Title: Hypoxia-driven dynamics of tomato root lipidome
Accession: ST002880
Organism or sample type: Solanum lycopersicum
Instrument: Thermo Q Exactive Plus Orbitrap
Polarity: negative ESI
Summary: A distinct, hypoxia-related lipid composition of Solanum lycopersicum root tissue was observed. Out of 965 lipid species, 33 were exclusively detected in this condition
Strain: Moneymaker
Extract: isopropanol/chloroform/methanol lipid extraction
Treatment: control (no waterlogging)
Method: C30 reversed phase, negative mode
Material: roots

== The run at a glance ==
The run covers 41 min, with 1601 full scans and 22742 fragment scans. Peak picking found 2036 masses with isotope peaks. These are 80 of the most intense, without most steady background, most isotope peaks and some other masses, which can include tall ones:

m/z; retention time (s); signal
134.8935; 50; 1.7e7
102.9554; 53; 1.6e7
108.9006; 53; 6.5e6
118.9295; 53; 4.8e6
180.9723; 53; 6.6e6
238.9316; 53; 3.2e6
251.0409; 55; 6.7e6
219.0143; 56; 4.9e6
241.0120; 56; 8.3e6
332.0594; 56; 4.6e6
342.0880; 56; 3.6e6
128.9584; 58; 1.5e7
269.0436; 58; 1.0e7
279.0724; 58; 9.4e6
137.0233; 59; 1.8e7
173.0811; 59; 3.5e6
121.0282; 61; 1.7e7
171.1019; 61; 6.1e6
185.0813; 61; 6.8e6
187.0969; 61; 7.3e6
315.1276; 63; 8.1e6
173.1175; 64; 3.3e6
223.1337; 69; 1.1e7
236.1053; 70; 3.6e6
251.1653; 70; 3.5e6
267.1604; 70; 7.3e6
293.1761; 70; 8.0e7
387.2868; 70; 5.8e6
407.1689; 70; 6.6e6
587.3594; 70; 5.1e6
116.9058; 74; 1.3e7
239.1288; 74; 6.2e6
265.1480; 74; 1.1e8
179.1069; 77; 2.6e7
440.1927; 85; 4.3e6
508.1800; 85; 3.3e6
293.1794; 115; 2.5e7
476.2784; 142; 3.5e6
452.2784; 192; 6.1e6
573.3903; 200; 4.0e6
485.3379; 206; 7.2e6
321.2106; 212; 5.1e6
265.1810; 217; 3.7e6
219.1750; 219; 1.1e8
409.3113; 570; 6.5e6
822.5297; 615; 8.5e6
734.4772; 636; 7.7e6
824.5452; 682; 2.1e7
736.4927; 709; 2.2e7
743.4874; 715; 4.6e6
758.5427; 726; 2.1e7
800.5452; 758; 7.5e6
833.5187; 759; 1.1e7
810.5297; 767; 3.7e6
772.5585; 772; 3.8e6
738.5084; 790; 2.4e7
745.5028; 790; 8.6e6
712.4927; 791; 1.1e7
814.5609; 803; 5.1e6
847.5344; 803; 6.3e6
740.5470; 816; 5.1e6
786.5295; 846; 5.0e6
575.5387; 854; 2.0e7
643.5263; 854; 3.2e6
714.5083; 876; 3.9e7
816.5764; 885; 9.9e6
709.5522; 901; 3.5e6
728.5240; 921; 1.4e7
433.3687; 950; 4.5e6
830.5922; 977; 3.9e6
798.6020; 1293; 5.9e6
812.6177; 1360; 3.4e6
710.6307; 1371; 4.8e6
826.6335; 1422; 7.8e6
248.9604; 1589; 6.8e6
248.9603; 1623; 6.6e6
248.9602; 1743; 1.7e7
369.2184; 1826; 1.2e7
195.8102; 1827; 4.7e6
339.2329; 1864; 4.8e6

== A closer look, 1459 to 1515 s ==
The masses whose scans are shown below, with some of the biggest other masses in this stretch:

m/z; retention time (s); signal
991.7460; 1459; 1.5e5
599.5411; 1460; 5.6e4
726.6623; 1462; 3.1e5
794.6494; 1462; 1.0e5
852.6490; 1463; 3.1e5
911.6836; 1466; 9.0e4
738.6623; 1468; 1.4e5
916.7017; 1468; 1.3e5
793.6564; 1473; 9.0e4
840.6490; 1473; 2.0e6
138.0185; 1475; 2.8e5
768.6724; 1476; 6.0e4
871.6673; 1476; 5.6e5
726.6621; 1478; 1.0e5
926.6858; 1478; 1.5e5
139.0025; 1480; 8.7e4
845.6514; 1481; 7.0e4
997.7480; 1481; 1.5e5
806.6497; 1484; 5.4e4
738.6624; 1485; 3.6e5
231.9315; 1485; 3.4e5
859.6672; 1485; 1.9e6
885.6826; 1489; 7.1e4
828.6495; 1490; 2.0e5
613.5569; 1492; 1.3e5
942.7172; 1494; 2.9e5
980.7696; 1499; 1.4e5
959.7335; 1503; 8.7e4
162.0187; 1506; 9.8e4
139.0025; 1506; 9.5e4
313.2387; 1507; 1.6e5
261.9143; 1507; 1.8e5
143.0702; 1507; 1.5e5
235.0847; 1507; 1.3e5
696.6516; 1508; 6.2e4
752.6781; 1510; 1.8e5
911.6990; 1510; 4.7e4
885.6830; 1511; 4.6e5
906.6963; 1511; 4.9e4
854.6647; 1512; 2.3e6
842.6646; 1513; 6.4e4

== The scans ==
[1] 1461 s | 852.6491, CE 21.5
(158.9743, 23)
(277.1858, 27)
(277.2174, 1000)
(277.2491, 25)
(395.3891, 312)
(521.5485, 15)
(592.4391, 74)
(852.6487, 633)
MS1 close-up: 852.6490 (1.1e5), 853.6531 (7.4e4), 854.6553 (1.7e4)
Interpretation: C49H91NO8P-; most likely C49H92NO8P as [M-H]-. No structure assigned.
Peaks: 277.2174 C18H29O2-; 395.3891 C26H51O2-; 852.6487 C49H91NO8P- (precursor)

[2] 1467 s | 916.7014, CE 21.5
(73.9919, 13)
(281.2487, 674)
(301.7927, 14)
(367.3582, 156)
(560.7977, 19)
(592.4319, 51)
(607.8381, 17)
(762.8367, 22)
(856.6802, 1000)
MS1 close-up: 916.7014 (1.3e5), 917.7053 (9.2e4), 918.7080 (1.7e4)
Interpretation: Lipid: PC 18:1_24:0 (C50H98NO8P, [M+HCOO]-).
Peaks: 281.2487 C18H33O2-; 367.3582 C24H47O2-; 856.6802 C49H95NO8P-

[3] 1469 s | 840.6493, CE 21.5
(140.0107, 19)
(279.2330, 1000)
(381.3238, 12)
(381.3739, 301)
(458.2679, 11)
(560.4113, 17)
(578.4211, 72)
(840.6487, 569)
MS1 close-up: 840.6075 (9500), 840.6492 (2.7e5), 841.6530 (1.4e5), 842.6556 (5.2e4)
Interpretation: [M-H]- of PE 18:2_25:0, C48H92NO8P (rule-based lipid annotation).
Peaks: 279.2330 C18H31O2-; 381.3739 C25H49O2-; 840.6487 C48H91NO8P- (precursor)

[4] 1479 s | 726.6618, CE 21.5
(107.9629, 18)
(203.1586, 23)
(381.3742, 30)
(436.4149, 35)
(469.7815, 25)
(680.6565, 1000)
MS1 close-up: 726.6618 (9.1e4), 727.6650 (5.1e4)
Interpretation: Ion formula C44H88NO6-; adduct and structure open. Likely class: Sphingolipids.
Peaks: 680.6565 C43H86NO4-

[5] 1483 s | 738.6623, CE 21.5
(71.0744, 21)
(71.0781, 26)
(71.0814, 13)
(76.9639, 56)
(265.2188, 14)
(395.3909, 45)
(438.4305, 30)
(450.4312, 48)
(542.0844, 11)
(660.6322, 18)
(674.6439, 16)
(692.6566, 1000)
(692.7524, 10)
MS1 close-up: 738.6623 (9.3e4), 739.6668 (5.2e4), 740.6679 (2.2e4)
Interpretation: Ion formula C45H88NO6-; adduct and structure open.
Peaks: 450.4312 C29H56NO2-; 692.6566 C44H86NO4-

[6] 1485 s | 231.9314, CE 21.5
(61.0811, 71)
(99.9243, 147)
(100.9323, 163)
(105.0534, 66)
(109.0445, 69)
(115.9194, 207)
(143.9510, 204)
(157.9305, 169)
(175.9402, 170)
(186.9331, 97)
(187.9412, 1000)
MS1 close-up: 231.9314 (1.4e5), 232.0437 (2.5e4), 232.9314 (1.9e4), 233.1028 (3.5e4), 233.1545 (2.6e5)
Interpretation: Reads as inorganic or metal-containing ion.

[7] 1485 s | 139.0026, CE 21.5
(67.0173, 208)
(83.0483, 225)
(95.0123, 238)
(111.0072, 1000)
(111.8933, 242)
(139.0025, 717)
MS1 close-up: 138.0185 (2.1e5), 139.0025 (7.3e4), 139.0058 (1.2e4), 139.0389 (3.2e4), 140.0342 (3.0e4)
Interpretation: Precursor loses CO to 111.0072. No confident formula. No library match. The spectrum may be mixed.

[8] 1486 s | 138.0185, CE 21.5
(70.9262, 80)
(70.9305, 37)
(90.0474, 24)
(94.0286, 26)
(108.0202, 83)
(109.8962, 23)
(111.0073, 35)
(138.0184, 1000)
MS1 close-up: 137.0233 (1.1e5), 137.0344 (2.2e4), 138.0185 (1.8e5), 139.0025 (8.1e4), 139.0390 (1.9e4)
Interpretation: Reads as inorganic or metal-containing ion. This scan alone may not settle the call.

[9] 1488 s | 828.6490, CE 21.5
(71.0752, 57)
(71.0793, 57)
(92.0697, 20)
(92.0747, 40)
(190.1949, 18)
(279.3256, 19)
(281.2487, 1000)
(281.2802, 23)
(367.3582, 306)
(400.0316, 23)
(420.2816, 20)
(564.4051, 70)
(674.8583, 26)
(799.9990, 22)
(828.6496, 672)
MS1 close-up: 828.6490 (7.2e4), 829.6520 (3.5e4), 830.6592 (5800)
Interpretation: C47H91NO8P-; most likely C47H92NO8P as [M-H]-. No structure assigned. Likely class: Glycerophospholipids.
Peaks: 281.2487 C18H33O2-; 367.3582 C24H47O2-; 828.6496 C47H91NO8P- (precursor)

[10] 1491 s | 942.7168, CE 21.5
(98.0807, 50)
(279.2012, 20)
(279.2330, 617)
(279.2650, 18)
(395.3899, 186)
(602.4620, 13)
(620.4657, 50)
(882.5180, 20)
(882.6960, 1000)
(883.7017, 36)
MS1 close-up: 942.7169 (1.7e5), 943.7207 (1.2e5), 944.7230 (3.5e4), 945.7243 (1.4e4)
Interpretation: Level 3: PC 18:2_26:0 | C52H100NO8P | [M+HCOO]-.
Peaks: 279.2330 C18H31O2-; 395.3899 C26H51O2-; 620.4657 C33H67NO7P-; 882.6960 C51H97NO8P-

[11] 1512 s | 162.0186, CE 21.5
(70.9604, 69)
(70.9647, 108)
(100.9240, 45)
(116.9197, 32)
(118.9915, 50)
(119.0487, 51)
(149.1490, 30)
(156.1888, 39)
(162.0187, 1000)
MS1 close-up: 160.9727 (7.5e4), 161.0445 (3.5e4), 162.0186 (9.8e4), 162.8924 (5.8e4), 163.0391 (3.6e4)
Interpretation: Reads as inorganic or metal-containing ion.

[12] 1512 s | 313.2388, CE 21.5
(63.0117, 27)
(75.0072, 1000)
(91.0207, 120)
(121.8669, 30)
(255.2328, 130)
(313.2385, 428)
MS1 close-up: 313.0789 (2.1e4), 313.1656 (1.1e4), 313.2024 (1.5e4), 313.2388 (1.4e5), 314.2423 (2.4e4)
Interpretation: C18H33O4-; most likely C18H34O4 as [M-H]-. No structure assigned. Some main peaks are unassigned, so the spectrum may be mixed.

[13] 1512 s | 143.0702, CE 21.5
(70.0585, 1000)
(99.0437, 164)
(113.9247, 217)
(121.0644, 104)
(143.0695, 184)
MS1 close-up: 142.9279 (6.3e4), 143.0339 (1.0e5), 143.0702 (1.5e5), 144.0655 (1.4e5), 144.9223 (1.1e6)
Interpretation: Reads as inorganic or metal-containing ion. This scan alone may not settle the call. The spectrum may be mixed.

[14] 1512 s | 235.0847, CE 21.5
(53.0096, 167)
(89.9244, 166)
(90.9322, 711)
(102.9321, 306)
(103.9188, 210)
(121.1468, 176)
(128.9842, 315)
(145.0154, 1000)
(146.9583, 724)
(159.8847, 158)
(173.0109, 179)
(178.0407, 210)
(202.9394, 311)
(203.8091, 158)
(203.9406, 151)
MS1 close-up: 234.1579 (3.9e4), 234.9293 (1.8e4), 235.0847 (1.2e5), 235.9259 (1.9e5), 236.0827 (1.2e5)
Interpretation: Reads as inorganic or metal-containing ion. This scan alone may not settle the call.

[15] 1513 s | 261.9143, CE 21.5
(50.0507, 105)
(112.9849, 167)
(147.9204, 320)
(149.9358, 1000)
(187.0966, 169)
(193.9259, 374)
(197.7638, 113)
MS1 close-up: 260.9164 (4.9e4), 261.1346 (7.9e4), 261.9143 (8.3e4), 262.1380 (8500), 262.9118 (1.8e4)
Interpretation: Reads as inorganic or metal-containing ion.

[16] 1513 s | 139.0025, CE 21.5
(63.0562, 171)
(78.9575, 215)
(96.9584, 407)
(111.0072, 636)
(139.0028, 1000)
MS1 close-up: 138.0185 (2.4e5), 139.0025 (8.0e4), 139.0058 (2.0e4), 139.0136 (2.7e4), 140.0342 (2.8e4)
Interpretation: C6H3O4-; most likely C6H4O4 as [M-H]-. No structure assigned. The spectrum may be mixed.

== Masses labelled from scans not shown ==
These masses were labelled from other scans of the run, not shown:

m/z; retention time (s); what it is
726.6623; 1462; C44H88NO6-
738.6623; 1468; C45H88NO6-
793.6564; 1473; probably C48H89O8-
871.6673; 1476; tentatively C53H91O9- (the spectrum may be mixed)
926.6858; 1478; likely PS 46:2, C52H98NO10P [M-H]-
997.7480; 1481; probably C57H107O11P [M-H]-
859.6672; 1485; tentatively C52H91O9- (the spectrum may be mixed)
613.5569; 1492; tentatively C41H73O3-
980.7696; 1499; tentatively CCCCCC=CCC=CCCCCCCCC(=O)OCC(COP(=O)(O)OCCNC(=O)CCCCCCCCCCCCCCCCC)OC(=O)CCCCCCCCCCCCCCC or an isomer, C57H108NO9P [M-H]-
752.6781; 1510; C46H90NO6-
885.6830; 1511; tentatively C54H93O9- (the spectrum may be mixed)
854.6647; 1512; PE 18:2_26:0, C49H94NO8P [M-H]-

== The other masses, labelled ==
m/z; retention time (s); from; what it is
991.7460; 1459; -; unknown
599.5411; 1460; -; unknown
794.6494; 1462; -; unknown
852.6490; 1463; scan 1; probably C49H92NO8P [M-H]-
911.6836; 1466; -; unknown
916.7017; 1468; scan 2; PC 18:1_24:0, C50H98NO8P [M+HCOO]-
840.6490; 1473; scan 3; PE 18:2_25:0, C48H92NO8P [M-H]-
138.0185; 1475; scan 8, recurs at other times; probably an inorganic or metal-containing ion (perhaps background, or a peak's tail)
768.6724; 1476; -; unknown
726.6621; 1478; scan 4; C44H88NO6-
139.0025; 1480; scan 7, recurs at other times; unknown (perhaps background, or a peak's tail)
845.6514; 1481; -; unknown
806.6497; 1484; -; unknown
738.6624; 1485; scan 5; C45H88NO6-
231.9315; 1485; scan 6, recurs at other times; probably an inorganic or metal-containing ion (perhaps background, or a peak's tail)
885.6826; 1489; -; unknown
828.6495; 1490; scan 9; probably C47H92NO8P [M-H]-
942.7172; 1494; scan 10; PC 18:2_26:0, C52H100NO8P [M+HCOO]-
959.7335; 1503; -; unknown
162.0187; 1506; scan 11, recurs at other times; probably an inorganic or metal-containing ion (perhaps background, or a peak's tail)
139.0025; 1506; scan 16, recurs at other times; probably C6H4O4 [M-H]- (the spectrum may be mixed) (perhaps background, or a peak's tail)
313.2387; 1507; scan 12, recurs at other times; probably C18H34O4 [M-H]- (the spectrum may be mixed) (perhaps background, or a peak's tail)
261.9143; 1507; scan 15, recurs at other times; probably an inorganic or metal-containing ion (perhaps background, or a peak's tail)
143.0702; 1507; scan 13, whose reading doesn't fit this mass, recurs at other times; unknown (perhaps background, or a peak's tail)
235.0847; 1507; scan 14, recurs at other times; probably an inorganic or metal-containing ion (perhaps background, or a peak's tail)
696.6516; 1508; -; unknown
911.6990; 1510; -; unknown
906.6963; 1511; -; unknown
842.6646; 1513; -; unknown